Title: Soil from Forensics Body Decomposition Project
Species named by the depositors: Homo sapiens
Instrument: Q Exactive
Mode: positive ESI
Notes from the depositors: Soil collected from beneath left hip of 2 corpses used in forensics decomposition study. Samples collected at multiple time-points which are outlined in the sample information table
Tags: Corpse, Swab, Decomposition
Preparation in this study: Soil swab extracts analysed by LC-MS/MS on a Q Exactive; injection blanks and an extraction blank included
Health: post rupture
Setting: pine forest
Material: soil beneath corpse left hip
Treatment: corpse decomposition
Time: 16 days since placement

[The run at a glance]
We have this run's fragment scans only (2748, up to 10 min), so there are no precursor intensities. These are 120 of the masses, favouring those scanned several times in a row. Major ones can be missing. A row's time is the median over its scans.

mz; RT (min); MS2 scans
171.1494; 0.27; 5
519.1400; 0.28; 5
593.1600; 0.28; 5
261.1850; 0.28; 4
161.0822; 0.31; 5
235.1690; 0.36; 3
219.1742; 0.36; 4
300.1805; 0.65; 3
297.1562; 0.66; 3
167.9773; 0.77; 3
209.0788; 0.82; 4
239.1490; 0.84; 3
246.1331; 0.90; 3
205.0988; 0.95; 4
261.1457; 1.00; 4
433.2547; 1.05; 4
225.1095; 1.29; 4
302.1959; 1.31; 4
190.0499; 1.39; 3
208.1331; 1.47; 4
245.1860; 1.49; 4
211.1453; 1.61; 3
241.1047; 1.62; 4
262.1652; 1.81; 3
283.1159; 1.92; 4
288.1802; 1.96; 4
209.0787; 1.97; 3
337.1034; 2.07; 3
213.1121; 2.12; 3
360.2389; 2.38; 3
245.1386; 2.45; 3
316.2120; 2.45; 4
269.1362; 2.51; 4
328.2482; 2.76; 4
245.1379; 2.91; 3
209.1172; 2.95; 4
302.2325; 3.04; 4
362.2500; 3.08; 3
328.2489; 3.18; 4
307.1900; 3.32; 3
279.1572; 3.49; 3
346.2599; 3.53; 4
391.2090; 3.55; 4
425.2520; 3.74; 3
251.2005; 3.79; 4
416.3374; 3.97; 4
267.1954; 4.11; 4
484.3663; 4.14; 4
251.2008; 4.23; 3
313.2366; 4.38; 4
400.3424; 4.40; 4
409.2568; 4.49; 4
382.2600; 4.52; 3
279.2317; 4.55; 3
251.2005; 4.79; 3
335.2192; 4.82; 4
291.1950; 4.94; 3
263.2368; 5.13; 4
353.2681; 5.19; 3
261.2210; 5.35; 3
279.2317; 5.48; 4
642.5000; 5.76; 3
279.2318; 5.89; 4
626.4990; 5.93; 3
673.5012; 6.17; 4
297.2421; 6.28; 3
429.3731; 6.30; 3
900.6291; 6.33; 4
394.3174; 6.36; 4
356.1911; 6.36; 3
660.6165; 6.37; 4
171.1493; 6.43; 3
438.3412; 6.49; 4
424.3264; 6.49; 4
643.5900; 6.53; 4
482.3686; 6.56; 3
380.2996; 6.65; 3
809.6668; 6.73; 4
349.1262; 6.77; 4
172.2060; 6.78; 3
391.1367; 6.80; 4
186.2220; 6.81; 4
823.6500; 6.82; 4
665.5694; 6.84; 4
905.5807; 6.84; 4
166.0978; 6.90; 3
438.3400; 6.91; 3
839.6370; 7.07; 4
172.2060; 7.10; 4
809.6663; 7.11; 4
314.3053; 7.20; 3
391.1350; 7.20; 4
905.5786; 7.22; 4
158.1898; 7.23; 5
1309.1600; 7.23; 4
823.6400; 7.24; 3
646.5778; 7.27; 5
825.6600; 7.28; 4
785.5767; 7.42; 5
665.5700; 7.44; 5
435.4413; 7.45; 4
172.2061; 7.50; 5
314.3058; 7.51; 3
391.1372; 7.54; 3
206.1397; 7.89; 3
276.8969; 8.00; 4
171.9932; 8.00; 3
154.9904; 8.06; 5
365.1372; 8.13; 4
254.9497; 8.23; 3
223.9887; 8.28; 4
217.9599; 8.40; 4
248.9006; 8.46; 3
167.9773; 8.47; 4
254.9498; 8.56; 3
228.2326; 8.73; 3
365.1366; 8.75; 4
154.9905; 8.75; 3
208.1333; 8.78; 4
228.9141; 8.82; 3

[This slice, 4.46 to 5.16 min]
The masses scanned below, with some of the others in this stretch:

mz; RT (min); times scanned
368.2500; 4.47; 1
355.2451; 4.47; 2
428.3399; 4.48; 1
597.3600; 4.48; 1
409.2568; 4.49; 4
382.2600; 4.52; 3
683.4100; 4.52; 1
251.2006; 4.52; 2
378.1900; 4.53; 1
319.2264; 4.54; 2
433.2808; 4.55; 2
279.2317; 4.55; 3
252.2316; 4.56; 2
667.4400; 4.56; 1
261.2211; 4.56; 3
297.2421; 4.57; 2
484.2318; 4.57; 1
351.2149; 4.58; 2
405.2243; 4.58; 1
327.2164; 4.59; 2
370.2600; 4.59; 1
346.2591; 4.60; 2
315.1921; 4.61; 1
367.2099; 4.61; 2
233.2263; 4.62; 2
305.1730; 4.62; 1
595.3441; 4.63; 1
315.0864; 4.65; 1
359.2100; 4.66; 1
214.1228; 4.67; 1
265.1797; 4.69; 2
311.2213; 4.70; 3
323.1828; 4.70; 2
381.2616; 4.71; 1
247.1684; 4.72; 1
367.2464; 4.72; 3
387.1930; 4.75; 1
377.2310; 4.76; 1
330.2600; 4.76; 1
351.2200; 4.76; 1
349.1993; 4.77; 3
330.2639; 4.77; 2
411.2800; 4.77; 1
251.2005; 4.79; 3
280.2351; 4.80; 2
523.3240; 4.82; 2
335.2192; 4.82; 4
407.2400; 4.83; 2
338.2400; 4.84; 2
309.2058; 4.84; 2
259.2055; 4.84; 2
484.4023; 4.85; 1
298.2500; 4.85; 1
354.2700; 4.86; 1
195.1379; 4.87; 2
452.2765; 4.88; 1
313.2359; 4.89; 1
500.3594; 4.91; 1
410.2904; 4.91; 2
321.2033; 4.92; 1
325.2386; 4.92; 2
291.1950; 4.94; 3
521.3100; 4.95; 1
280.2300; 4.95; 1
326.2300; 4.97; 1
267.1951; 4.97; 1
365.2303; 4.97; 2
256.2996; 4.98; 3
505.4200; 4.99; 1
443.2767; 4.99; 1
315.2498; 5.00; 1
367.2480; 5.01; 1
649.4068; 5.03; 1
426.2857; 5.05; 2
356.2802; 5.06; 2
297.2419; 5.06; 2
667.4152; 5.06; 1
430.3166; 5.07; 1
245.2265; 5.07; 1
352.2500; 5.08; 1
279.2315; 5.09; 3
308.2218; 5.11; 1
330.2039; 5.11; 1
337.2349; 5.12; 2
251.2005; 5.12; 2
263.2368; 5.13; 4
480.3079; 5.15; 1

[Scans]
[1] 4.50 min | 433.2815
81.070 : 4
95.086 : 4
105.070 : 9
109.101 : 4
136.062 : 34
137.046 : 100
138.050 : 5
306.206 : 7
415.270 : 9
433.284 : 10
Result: Best ion formula, uncertain: C23H37N4O4+. A better scan would help confirm this.

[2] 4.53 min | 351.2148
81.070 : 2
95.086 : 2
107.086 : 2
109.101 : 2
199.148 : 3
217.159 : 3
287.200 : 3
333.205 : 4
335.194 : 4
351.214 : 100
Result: Precursor loses H2O to 333.205, CH2O2 + H2O to 287.200. By mass alone: 109.101 C8H13+, 107.086 C8H11+, 95.086 C7H11+, 81.070 C6H9+.

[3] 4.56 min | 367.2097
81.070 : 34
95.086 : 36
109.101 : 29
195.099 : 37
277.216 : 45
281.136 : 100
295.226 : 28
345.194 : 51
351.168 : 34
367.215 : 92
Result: By mass alone: 109.101 C8H13+, 95.086 C7H11+, 81.070 C6H9+.

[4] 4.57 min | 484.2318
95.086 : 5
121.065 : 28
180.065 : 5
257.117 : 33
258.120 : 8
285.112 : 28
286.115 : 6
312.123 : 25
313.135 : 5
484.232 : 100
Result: Fragment formulas: 285.112 C17H17O4+, 257.117 C16H17O3+, 121.065 C8H9O+. Best ion formula, uncertain: C27H34NO7+.

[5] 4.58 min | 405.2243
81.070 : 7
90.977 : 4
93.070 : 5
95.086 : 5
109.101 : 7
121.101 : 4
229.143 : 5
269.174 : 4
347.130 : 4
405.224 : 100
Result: Best ion formula, uncertain: C21H34NaO6+. Another ion of the same compound would help confirm this.

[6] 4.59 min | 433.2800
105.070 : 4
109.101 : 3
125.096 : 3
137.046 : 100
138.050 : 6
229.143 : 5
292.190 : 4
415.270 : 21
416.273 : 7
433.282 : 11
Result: Precursor loses H2O to 415.270. Best ion formula, uncertain: C23H37N4O4+.

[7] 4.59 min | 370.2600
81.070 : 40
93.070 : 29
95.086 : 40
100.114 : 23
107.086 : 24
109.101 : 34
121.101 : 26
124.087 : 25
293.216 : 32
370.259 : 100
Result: By mass alone: 124.087 C6H10N3+, 109.101 C8H13+, 95.086 C7H11+, 93.070 C7H9+, 81.070 C6H9+. Tentative formulas, best first: C21H32N5O+ 0.25.

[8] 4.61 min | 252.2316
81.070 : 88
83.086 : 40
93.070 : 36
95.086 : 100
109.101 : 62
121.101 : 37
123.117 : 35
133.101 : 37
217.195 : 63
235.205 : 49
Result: Precursor loses NH3 to 235.205, H2O + NH3 to 217.195. Tentatively the lipid FA 16:2 amide (C16H29NO, [M+H]+).

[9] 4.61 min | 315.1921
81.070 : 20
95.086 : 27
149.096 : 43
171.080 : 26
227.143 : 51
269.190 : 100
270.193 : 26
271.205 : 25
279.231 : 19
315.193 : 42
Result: By mass alone: 149.096 C10H13O+, 95.086 C7H11+, 81.070 C6H9+.

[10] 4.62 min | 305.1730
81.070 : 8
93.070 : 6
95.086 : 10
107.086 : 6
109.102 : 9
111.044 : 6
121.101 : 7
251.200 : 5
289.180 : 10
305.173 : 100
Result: Best ion formula, uncertain: C16H26NaO4+. Another ion of the same compound would help confirm this.

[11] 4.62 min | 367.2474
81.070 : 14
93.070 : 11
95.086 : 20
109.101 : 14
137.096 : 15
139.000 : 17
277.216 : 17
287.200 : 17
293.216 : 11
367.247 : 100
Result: Best ion formula, uncertain: C21H35O5+. A better scan would help confirm this.

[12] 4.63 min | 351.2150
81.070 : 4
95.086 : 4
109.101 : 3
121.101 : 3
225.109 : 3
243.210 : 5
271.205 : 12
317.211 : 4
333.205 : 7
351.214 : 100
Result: Precursor loses H2O to 333.205. By mass alone: 109.101 C8H13+, 95.086 C7H11+, 81.070 C6H9+. Tentative formulas, best first: C19H28N4NaO+ 0.12.

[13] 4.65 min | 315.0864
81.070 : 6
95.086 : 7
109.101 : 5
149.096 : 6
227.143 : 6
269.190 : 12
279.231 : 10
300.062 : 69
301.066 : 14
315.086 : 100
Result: [M+H]+ of C17H14O6; a weak lead is Ermanin, COc1ccc(-c2oc3cc(O)cc(O)c3c(=O)c2OC)cc1 or something close to it.
Structure candidates for C17H14O6 [M+H]+, most likely first: 0.05 Ermanin, COc1ccc(-c2oc3cc(O)cc(O)c3c(=O)c2OC)cc1 | 0.05 Jaranol, COc1cc(O)c2c(=O)c(OC)c(-c3ccc(O)cc3)oc2c1 | 0.05 Flavone + 2O + 2MeO, COc1c(-c2ccccc2)oc2c(OC)c(O)cc(O)c2c1=O | 0.85 other

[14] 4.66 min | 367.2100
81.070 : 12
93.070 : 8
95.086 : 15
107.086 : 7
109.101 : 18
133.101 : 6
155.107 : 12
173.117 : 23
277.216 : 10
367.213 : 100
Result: Assigned product ions: 173.117 C9H17O3+, 109.101 C8H13+. Best ion formula, uncertain: C20H31O6+.

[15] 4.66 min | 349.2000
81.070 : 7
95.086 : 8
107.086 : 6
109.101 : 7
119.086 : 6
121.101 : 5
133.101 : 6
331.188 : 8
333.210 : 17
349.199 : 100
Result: By mass alone: 119.086 C9H11+, 109.101 C8H13+, 107.086 C8H11+, 95.086 C7H11+, 81.070 C6H9+.

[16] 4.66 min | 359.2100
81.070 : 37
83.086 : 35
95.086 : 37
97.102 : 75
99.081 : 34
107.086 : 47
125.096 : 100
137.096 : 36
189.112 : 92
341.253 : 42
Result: By mass alone: 125.096 C8H13O+, 107.086 C8H11+, 97.102 C7H13+, 95.086 C7H11+, 81.070 C6H9+.

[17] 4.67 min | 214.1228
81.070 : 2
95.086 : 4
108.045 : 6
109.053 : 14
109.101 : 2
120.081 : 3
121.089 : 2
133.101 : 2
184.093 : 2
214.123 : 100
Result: Assigned product ions: 108.045 C6H6NO+, 95.086 C7H11+. C14H16NO+; most likely C14H15NO as [M+H]+. No structure assigned.

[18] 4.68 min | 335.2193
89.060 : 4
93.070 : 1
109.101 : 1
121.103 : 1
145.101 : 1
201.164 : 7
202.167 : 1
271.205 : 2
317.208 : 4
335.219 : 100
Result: Precursor loses H2O to 317.208. Ion formula C18H32NaO4+; adduct and structure open. A better scan would help confirm this.

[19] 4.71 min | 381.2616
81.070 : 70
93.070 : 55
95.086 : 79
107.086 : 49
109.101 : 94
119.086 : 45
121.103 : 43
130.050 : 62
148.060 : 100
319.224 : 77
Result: By mass alone: 130.050 C5H8NO3+, 109.101 C8H13+, 95.086 C7H11+, 93.070 C7H9+, 81.070 C6H9+.

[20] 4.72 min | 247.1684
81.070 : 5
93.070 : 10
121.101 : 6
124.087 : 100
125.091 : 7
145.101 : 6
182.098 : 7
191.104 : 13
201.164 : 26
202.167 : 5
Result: Precursor loses CH2O2 to 201.164. Fragment formulas: 201.164 C15H21+, 145.101 C11H13+, 93.070 C7H9+, 81.070 C6H9+. Best ion formula, uncertain: C16H23O2+.

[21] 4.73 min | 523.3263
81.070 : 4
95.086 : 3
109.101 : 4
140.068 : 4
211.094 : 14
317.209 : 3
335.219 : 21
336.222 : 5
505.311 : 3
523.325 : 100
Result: By mass alone: 109.101 C8H13+, 95.086 C7H11+, 81.070 C6H9+.

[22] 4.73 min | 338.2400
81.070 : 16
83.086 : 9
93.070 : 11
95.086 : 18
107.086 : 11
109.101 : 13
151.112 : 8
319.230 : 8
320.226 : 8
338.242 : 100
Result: By mass alone: 109.101 C8H13+, 107.086 C8H11+, 95.086 C7H11+, 93.070 C7H9+, 81.070 C6H9+.

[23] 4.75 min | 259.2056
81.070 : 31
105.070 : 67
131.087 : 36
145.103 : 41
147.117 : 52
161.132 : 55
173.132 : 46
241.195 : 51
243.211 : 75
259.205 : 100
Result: Precursor loses H2O to 241.195. Assigned ions: 161.132 C12H17+, 147.117 C11H15+, 105.070 C8H9+. Ion formula C18H27O+; adduct and structure open.

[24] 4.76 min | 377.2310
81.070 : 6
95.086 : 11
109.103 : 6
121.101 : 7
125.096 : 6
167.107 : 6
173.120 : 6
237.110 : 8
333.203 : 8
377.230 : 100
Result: Best ion formula, uncertain: C20H34NaO5+. A better scan would help confirm this.

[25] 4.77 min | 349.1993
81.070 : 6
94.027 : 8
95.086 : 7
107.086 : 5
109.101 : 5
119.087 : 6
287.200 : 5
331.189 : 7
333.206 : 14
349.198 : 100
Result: Precursor loses H2O to 331.189. By mass alone: 109.101 C8H13+, 107.086 C8H11+, 95.086 C7H11+, 81.070 C6H9+.

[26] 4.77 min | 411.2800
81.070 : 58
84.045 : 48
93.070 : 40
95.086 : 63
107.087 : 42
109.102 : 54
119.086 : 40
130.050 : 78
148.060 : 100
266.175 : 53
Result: By mass alone: 130.050 C5H8NO3+, 109.102 C8H13+, 95.086 C7H11+, 84.045 C4H6NO+, 81.070 C6H9+. Commonly read as 84.045 (glutamate or glutamine fragment), though other structures fit.

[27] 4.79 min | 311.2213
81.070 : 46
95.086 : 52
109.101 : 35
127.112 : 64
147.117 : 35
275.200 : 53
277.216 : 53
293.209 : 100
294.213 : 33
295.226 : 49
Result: Precursor loses 2 H2O to 275.200. Fragments: 275.200 C18H27O2+, 147.117 C11H15+, 127.112 C8H15O+, 109.101 C8H13+, 95.086 C7H11+, 81.070 C6H9+. Ion formula C18H31O4+; adduct and structure open.
Structure candidates for C18H30O4 [M+H]+, most likely first: 0.06 CCC=CCC=CC=COC(O)CCCCCCCC(=O)O | 0.94 other

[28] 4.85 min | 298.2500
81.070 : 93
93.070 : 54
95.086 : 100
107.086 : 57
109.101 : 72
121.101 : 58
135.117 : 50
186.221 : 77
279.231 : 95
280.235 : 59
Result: By mass alone: 109.101 C8H13+, 107.086 C8H11+, 95.086 C7H11+, 93.070 C7H9+, 81.070 C6H9+.

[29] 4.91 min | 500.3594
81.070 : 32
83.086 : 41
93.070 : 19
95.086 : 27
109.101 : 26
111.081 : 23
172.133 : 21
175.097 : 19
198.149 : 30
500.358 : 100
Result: Tentative formulas, best first: C27H50NO7+ 0.67. Top candidate: [M+H]+ of C27H49NO7. Assuming C27H50NO7+: peaks explained: 198.149 C11H20NO2+, 83.086 C6H11+, 81.070 C6H9+.

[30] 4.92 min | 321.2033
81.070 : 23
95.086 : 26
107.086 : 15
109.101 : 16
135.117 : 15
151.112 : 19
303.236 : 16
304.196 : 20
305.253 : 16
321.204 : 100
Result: By mass alone: 151.112 C10H15O+, 109.101 C8H13+, 107.086 C8H11+, 95.086 C7H11+, 81.070 C6H9+.

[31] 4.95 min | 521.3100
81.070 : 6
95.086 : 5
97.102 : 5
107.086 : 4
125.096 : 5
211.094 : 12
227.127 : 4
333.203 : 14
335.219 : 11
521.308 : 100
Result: By mass alone: 125.096 C8H13O+, 107.086 C8H11+, 97.102 C7H13+, 95.086 C7H11+, 81.070 C6H9+.

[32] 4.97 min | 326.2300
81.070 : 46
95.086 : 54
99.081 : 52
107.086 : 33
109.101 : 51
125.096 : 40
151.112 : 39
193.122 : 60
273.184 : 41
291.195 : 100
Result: By mass alone: 125.096 C8H13O+, 109.101 C8H13+, 99.081 C6H11O+, 95.086 C7H11+, 81.070 C6H9+.

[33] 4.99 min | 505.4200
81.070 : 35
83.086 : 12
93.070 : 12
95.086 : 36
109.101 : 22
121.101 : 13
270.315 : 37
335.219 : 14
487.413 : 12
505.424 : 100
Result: By mass alone: 109.101 C8H13+, 95.086 C7H11+, 93.070 C7H9+, 83.086 C6H11+, 81.070 C6H9+. Tentative formulas, best first: C27H57N2O6+ 0.42.

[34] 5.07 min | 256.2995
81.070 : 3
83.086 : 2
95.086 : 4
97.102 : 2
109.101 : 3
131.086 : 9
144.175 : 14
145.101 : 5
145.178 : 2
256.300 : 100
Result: Peaks explained: 144.175 C9H22N+, 97.102 C7H13+, 83.086 C6H11+. Ion formula C17H38N+; adduct and structure open.

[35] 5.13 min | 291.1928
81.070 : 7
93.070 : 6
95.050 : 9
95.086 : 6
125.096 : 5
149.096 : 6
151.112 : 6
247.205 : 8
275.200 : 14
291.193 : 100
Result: By mass alone: 151.112 C10H15O+, 95.086 C7H11+, 95.050 C6H7O+, 93.070 C7H9+, 81.070 C6H9+.

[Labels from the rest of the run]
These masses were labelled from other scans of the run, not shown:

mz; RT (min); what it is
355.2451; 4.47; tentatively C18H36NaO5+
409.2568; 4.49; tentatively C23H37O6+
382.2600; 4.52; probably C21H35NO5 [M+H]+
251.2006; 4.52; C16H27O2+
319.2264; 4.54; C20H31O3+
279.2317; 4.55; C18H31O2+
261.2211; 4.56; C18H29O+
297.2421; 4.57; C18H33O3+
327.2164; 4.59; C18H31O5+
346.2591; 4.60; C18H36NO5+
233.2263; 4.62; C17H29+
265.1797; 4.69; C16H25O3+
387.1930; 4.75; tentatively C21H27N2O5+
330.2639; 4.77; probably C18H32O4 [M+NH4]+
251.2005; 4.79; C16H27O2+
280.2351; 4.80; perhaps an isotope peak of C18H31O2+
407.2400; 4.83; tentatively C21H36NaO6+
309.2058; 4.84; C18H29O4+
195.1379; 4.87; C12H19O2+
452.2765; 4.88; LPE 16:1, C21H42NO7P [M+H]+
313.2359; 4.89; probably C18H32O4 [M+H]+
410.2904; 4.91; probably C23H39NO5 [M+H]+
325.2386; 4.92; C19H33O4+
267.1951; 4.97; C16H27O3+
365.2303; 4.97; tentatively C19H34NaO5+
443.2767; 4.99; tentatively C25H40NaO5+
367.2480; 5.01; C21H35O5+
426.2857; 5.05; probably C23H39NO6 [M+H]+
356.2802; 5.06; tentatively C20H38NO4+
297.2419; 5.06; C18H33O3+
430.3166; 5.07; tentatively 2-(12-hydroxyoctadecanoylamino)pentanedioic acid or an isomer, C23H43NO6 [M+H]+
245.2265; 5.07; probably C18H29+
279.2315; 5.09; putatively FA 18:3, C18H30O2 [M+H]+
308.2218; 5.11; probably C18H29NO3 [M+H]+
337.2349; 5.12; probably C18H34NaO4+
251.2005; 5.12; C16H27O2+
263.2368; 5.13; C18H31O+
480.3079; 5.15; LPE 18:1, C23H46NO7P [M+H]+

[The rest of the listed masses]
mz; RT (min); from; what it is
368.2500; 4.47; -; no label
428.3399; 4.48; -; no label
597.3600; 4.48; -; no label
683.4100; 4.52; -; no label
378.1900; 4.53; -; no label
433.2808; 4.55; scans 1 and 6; tentatively C23H37N4O4+
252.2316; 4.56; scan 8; tentatively FA 16:2 amide, C16H29NO [M+H]+
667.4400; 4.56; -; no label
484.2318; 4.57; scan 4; tentatively C27H34NO7+
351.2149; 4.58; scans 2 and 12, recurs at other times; no label (perhaps background, or a peak's tail)
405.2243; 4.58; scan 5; tentatively C21H34NaO6+
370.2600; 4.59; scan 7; no label
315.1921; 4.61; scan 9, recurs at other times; no label (perhaps background, or a peak's tail)
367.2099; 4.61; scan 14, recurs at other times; tentatively C20H31O6+ (perhaps background, or a peak's tail)
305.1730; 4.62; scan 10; tentatively C16H26NaO4+
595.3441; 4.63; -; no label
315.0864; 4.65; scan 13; tentatively Ermanin or an isomer, C17H14O6 [M+H]+
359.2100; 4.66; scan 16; no label
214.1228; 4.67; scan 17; probably C14H15NO [M+H]+
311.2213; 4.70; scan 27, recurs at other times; C18H31O4+ (perhaps background, or a peak's tail)
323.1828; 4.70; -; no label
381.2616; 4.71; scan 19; no label
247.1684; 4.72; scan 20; tentatively C16H23O2+
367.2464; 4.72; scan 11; tentatively C21H35O5+
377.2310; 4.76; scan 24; tentatively C20H34NaO5+
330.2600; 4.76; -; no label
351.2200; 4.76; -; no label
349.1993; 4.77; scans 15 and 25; no label
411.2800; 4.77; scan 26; no label
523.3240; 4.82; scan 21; no label
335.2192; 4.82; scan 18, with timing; probably [M+Na]+ of the molecule that gives 313.2359 (C18H32O4)
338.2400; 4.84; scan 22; no label
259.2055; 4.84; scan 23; C18H27O+
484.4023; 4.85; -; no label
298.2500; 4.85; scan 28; no label
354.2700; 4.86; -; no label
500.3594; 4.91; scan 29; no label
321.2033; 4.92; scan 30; no label
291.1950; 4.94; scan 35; no label
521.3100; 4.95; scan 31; no label
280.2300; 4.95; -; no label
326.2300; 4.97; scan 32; no label
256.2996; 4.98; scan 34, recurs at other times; probably C17H38N+ (perhaps background, or a peak's tail)
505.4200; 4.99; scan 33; no label
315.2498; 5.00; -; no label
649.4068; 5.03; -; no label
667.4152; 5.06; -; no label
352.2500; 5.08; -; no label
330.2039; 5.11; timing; probably [M+Na]+ of the molecule that gives 308.2218 (C18H29NO3)

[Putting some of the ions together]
- At 4.89 min, 2 masses probably come from one molecule, C18H32O4: 313.2359 [M+H]+ and 335.2192 [M+Na]+.
- At 5.11 min, 2 masses probably come from one molecule, C18H29NO3: 308.2218 [M+H]+ and 330.2039 [M+Na]+.